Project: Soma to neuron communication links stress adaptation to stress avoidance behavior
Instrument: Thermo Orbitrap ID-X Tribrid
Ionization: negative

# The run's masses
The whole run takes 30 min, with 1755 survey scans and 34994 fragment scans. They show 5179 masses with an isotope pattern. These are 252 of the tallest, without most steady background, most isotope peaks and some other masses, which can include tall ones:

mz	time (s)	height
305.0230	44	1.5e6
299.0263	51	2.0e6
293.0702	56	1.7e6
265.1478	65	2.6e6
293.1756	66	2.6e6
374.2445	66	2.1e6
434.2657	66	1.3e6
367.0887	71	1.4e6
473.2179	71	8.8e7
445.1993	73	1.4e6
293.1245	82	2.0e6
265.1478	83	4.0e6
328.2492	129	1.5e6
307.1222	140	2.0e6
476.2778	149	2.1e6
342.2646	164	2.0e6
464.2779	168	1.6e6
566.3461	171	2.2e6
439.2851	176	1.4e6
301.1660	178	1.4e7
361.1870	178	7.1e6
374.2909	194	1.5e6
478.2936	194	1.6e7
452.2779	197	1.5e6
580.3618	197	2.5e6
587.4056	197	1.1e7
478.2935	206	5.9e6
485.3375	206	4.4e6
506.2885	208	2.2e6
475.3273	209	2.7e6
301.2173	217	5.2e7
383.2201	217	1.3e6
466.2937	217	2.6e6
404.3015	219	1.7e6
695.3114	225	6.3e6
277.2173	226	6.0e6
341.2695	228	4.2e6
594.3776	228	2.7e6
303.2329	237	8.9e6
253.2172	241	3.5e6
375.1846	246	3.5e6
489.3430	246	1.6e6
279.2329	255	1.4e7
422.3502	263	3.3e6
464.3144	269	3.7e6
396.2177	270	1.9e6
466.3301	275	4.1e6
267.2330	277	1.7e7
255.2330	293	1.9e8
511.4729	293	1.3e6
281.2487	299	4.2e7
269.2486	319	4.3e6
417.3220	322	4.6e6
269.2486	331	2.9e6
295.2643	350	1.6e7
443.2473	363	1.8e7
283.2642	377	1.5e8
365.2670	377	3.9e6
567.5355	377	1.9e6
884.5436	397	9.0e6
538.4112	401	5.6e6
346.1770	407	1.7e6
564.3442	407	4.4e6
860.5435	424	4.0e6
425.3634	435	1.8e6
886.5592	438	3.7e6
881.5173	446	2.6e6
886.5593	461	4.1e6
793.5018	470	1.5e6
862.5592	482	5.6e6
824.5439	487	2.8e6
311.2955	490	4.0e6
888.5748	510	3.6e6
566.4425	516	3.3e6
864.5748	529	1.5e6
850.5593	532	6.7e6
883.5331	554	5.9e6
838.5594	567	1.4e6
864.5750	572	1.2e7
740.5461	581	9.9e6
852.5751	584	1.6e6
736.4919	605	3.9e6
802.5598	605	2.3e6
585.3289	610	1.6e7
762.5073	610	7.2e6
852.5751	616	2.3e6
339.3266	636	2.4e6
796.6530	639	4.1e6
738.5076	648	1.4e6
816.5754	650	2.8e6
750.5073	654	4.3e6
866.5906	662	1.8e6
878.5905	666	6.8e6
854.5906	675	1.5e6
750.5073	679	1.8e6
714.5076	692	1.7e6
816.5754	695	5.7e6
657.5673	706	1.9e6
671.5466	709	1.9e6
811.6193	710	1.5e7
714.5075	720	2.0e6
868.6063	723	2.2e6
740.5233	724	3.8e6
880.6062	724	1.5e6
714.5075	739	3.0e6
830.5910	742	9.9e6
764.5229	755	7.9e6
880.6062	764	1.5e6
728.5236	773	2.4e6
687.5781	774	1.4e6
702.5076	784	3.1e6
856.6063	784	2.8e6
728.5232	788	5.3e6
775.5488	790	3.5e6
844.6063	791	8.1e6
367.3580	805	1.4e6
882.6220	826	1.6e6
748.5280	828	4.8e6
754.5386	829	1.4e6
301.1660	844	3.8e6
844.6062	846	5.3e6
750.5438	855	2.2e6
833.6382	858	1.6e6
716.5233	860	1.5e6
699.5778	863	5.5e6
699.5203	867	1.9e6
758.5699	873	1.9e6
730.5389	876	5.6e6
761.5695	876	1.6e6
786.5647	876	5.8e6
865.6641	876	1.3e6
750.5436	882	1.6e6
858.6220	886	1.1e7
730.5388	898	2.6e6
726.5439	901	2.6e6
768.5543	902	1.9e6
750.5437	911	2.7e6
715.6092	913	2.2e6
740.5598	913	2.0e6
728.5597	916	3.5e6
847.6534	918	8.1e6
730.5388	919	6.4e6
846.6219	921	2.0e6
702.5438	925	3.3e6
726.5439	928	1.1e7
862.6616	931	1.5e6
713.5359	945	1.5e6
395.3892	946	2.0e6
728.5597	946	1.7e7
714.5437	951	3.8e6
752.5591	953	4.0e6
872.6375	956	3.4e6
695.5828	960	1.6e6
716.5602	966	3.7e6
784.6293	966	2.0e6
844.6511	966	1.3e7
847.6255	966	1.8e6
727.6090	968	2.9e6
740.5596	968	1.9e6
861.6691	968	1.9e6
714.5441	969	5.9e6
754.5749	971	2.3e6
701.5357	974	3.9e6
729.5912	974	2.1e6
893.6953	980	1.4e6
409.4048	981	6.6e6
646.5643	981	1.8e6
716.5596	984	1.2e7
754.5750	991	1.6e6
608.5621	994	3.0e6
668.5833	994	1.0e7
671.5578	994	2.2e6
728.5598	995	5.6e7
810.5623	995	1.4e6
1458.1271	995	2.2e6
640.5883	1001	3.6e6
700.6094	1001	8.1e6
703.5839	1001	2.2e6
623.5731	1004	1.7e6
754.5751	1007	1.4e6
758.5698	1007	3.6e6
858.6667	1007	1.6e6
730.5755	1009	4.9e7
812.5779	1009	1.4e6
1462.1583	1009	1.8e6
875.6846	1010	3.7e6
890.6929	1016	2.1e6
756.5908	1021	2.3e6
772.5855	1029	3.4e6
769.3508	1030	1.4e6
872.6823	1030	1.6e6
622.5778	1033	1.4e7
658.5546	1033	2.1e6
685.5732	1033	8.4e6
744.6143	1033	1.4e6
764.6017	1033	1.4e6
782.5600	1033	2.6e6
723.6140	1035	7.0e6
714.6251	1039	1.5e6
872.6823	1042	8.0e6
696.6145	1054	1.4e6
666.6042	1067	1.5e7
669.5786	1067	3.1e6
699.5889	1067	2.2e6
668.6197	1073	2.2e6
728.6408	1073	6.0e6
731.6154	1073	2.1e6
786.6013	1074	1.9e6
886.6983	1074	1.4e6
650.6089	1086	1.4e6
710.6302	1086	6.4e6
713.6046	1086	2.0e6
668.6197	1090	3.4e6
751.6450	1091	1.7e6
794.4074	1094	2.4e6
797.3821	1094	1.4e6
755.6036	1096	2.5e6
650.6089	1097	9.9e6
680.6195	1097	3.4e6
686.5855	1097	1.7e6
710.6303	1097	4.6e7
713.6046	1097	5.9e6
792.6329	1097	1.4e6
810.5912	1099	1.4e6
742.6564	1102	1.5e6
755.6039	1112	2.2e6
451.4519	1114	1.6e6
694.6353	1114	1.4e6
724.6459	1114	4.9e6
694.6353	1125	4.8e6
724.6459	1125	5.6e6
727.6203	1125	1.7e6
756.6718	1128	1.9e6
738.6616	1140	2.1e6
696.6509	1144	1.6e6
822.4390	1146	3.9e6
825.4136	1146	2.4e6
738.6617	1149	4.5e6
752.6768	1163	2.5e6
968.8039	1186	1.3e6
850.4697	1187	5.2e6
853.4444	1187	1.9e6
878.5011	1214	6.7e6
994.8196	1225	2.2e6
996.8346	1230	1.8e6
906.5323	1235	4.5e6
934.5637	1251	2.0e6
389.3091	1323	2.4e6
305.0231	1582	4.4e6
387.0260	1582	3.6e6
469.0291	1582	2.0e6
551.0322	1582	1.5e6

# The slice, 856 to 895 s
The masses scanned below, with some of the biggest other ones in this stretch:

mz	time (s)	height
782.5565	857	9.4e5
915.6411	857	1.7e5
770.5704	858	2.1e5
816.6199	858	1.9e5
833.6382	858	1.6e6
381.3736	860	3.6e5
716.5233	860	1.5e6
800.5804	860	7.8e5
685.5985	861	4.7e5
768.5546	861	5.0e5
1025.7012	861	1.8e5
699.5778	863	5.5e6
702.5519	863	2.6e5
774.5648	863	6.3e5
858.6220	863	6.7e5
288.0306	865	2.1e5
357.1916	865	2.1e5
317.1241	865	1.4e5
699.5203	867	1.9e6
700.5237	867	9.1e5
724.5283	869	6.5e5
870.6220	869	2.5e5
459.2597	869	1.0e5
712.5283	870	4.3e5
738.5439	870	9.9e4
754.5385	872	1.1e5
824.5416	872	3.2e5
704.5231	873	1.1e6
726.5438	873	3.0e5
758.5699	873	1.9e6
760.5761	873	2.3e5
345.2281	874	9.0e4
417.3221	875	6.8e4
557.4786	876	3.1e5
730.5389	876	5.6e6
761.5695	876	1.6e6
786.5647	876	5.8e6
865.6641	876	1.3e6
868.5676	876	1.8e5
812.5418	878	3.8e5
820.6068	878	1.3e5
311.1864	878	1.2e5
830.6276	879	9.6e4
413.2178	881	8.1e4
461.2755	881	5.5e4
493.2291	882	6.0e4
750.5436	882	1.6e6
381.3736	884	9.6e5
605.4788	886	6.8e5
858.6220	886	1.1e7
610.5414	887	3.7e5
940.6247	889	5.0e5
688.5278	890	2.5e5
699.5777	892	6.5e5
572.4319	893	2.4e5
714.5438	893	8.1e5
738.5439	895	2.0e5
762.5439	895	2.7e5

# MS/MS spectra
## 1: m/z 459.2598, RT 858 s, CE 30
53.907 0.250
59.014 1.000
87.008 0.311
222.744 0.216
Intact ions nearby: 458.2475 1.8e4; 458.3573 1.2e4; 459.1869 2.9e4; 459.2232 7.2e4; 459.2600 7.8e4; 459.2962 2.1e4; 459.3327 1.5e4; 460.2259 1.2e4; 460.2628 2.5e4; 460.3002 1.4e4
Best ion formula, uncertain: C23H39O9-. (p = 0.54) The spectrum may be mixed.
Peak formulas, by exact mass:
- 59.014 = C2H3O2-
- 87.008 = C3H3O3-

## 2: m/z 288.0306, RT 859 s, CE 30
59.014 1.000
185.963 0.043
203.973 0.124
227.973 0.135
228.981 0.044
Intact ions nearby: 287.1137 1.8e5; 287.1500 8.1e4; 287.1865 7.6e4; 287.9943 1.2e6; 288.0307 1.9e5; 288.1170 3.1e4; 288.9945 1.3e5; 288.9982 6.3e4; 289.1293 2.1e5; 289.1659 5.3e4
Tentative formulas, best first: C7H15NO7PS-, score 0.11. The spectrum may be mixed.

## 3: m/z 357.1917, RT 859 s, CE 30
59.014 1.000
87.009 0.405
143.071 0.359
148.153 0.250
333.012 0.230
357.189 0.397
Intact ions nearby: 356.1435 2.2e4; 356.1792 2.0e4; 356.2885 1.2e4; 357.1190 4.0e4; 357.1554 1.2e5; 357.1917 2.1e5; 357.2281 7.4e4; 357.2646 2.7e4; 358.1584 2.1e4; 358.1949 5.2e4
Best ion formula, uncertain: C18H29O7-. (p = 0.90) The spectrum may be mixed.
Peak formulas, by exact mass:
- 59.014 = C2H3O2-
- 87.009 = C3H3O3-
- 143.071 = C7H11O3-
- 357.189 = C18H29O7- (precursor)

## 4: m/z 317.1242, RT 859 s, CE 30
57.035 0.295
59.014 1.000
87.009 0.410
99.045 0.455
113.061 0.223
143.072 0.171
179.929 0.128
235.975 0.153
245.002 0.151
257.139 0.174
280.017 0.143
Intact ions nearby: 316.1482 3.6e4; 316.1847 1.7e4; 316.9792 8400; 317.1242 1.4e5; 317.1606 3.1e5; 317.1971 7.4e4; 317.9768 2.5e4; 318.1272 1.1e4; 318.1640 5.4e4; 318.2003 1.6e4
Best ion formula, uncertain: C14H21O8-. (p = 0.57) The spectrum may be mixed.
Peak formulas, by exact mass:
- 57.035 = C3H5O-
- 59.014 = C2H3O2-
- 87.009 = C3H3O3-
- 99.045 = C5H7O2-
- 113.061 = C6H9O2-
- 143.072 = C7H11O3-

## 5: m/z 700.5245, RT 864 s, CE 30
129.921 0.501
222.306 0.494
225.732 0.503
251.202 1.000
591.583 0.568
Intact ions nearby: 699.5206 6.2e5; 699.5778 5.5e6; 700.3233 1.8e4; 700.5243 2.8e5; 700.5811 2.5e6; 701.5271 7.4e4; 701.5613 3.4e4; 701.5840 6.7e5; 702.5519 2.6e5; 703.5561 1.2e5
Best ion formula, uncertain: C43H71O7-. The selected precursor is its M+1 isotope peak. The spectrum may be mixed.

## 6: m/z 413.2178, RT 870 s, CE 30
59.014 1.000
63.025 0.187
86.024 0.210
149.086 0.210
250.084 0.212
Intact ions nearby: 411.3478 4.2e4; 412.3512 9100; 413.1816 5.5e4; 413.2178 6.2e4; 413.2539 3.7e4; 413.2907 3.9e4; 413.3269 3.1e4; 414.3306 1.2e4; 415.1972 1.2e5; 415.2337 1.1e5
Composition C21H33O8-; not identified further. (p = 0.91).
Peak formulas, by exact mass:
- 59.014 = C2H3O2-

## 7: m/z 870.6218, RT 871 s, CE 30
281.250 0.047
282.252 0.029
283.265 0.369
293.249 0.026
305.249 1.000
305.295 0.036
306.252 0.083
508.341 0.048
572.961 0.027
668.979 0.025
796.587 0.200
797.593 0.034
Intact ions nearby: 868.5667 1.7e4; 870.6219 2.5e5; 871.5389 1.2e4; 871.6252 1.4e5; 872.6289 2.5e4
Lipid: PC 18:0_20:3 (C46H86NO8P, [M+CH3COO]-). Chain lengths come from the fragments; sn-positions and double-bond positions are open.
Peak formulas, by exact mass:
- 283.265 = C18H35O2-
- 305.249 = C20H33O2-
- 508.341 = C25H51NO7P-
- 796.587 = C45H83NO8P- (loss of C3H6O2)

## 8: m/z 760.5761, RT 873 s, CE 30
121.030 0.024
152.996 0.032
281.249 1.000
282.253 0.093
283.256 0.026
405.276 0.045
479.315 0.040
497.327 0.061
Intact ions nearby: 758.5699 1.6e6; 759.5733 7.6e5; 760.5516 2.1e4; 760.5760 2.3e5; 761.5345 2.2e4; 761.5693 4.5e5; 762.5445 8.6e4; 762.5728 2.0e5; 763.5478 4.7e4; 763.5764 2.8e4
Probably PC 34:1, C42H82NO8P, as [M-H]-. The selected precursor is its M+2 isotope peak. (p = 0.74)

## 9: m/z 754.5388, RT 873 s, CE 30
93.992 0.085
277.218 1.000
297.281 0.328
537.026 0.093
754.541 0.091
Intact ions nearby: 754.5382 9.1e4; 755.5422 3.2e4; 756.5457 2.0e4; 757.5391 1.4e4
Best ion formula, uncertain: C42H77NO8P-.
Peak formulas, by exact mass:
- 277.218 = C18H29O2-
- 297.281 = C19H37O2-
- 754.541 = C42H77NO8P- (precursor)

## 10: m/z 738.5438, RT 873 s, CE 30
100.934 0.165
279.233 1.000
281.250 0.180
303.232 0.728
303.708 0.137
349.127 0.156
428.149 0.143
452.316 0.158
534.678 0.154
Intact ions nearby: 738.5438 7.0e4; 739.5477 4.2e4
Best ion formula, uncertain: C42H77NO7P-. This scan alone may not settle the call. (p = 0.71).
Peak formulas, by exact mass:
- 279.233 = C18H31O2-
- 303.232 = C20H31O2-

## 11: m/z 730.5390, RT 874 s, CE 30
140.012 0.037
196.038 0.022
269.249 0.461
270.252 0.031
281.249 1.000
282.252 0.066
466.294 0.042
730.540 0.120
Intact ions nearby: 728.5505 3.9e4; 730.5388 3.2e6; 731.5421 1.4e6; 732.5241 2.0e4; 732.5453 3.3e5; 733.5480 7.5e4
PE 17:0_18:1, C40H78NO8P, [M-H]-; phosphatidylethanolamine by its class-specific fragments.
Peak formulas, by exact mass:
- 269.249 = C17H33O2-
- 281.249 = C18H33O2-
- 466.294 = C22H45NO7P-
- 730.540 = C40H77NO8P- (precursor)

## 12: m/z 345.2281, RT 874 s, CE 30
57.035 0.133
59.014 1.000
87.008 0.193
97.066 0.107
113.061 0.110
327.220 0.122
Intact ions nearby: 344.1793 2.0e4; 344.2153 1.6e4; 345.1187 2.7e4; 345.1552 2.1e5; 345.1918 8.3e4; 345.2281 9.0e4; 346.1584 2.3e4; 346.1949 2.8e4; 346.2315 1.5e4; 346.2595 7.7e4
Best ion formula, uncertain: C18H33O6-. (p = 0.85) The spectrum may be mixed.
Peak formulas, by exact mass:
- 57.035 = C3H5O-
- 59.014 = C2H3O2-
- 87.008 = C3H3O3-
- 97.066 = C6H9O-
- 113.061 = C6H9O2-

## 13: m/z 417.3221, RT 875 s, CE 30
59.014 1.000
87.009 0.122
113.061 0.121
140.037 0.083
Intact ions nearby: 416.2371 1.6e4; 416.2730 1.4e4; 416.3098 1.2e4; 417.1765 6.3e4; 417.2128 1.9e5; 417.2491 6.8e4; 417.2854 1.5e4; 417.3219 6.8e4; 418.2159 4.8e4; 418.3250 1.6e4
Best ion formula, uncertain: C23H45O6-. (p = 0.88) The spectrum may be mixed.
Peak formulas, by exact mass:
- 59.014 = C2H3O2-
- 87.009 = C3H3O3-
- 113.061 = C6H9O2-

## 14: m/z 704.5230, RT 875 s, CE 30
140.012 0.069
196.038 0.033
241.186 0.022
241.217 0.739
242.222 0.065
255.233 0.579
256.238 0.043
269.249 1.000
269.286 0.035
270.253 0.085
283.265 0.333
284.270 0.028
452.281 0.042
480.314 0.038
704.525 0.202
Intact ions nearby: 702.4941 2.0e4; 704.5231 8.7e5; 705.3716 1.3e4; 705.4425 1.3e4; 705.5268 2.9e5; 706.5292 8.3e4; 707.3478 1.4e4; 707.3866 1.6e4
phosphatidylethanolamine; PE 33:0; C38H76NO8P; [M-H]-. Only the total of carbons and double bonds is known.
Peak formulas, by exact mass:
- 140.012 = C2H7NO4P-
- 241.217 = C15H29O2-
- 255.233 = C16H31O2-
- 269.249 = C17H33O2-
- 283.265 = C18H35O2-
- 704.525 = C38H75NO8P- (precursor)

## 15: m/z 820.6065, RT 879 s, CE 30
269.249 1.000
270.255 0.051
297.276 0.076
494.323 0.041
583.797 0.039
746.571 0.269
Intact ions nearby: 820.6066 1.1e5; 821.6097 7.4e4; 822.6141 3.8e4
[M+CH3COO]- of PC 17:0_17:0, C42H84NO8P (rule-based lipid annotation).
Peak formulas, by exact mass:
- 269.249 = C17H33O2-
- 746.571 = C41H81NO8P- (loss of C3H6O2)

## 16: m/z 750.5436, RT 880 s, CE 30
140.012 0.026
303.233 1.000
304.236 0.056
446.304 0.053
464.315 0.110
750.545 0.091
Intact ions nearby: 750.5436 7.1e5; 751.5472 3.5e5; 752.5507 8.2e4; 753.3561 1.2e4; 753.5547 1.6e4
C43H77NO7P-; most likely C43H78NO7P as [M-H]-. No structure assigned. (p = 0.99).
Peak formulas, by exact mass:
- 303.233 = C20H31O2-
- 446.304 = C23H45NO5P-
- 464.315 = C23H47NO6P-
- 750.545 = C43H77NO7P- (precursor)

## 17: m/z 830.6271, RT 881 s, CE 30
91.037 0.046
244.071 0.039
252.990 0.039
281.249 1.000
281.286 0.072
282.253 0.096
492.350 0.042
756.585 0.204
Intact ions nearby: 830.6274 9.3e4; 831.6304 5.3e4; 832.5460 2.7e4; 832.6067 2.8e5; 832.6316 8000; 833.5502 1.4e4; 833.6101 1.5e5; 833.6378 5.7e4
Composition C46H89NO9P-; not identified further. (p = 0.98).
Peak formulas, by exact mass:
- 281.249 = C18H33O2-
- 281.286 = C19H37O-

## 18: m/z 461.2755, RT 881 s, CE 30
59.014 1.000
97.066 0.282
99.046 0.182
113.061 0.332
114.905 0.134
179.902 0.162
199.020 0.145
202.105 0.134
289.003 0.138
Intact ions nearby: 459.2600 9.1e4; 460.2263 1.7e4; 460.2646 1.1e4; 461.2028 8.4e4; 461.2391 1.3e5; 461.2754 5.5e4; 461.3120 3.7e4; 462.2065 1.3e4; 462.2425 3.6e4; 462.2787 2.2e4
No confident match or formula. The spectrum may be mixed.

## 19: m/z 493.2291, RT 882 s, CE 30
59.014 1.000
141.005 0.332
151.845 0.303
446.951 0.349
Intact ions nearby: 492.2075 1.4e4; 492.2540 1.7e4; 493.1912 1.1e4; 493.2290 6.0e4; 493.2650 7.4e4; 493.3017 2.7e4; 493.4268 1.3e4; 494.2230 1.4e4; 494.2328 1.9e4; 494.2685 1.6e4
Composition C22H37O12-; not identified further. Another ion of the same compound would help confirm this. (p = 0.91).
Peak formulas, by exact mass:
- 59.014 = C2H3O2-

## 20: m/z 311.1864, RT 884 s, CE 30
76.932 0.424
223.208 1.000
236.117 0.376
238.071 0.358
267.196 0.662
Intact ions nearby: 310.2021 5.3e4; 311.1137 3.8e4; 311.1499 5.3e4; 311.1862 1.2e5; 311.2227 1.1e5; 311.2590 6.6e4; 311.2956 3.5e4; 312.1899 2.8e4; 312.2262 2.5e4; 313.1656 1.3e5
Composition C17H27O5-; not identified further. The spectrum may be mixed.

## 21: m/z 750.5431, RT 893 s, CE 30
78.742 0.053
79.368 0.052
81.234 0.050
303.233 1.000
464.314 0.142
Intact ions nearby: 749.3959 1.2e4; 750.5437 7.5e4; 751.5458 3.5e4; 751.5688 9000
C43H77NO7P-; most likely C43H78NO7P as [M-H]-. No structure assigned. (p = 0.85).
Peak formulas, by exact mass:
- 303.233 = C20H31O2-
- 464.314 = C23H47NO6P-

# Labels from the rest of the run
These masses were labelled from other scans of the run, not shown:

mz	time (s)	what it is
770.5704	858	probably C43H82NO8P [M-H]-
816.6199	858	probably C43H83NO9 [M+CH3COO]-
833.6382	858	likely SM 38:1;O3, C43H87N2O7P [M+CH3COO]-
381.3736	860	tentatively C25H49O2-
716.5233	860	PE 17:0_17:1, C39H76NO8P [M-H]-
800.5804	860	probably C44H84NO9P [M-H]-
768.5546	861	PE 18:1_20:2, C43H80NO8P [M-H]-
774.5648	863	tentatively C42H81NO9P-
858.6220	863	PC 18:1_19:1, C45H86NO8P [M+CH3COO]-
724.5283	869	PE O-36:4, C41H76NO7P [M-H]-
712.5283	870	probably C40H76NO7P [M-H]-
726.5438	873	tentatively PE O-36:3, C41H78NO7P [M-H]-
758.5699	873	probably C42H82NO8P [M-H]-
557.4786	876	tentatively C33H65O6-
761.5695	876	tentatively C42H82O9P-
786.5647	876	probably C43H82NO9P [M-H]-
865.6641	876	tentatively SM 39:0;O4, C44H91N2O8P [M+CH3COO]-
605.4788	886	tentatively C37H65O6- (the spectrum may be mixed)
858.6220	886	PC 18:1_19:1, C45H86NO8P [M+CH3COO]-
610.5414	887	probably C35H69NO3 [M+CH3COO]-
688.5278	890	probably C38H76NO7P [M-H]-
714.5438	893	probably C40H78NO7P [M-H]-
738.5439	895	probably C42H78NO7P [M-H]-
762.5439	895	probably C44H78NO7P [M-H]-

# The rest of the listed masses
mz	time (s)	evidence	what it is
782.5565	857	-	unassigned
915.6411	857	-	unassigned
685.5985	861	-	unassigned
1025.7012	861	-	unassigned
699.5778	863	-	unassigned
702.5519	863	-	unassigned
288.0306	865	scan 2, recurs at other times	unassigned (perhaps background, or a peak's tail)
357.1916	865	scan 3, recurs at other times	tentatively C18H29O7- (the spectrum may be mixed) (perhaps background, or a peak's tail)
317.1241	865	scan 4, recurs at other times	tentatively C14H21O8- (the spectrum may be mixed) (perhaps background, or a peak's tail)
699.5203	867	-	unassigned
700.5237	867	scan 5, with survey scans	probably an isotope peak of 699.5203
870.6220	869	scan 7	PC 18:0_20:3, C46H86NO8P [M+CH3COO]-
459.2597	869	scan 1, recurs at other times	tentatively C23H39O9- (the spectrum may be mixed) (perhaps background, or a peak's tail)
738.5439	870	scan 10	tentatively C42H77NO7P-
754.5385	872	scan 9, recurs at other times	tentatively C42H77NO8P- (perhaps background, or a peak's tail)
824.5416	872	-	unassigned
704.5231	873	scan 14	PE 33:0, C38H76NO8P [M-H]-
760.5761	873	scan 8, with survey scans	probably an isotope peak of 758.5699
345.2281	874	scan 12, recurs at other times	tentatively C18H33O6- (the spectrum may be mixed) (perhaps background, or a peak's tail)
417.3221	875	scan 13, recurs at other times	tentatively C23H45O6- (the spectrum may be mixed) (perhaps background, or a peak's tail)
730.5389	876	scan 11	PE 17:0_18:1, C40H78NO8P [M-H]-
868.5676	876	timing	probably [M-H+CH3COONa]- of the molecule that gives 786.5647 (C43H82NO9P)
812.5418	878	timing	probably [M-H+CH3COONa]- of the molecule that gives 730.5389 (PE 17:0_18:1)
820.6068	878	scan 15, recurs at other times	PC 17:0_17:0, C42H84NO8P [M+CH3COO]- (perhaps background, or a peak's tail)
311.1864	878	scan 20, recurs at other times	probably C17H27O5- (the spectrum may be mixed) (perhaps background, or a peak's tail)
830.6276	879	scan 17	C46H89NO9P-
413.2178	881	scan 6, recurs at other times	C21H33O8- (perhaps background, or a peak's tail)
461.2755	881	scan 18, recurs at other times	unassigned (perhaps background, or a peak's tail)
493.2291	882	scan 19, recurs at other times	probably C22H37O12- (perhaps background, or a peak's tail)
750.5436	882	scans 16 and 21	probably C43H78NO7P [M-H]-
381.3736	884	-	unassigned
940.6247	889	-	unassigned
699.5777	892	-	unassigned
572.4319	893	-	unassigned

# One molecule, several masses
- At 876 s, 2 masses probably come from one molecule, PE 17:0_18:1 (C40H78NO8P): 730.5389 [M-H]- and 812.5418 [M-H+CH3COONa]-.
- At 876 s, 2 masses probably come from one molecule, C43H82NO9P: 786.5647 [M-H]- and 868.5676 [M-H+CH3COONa]-.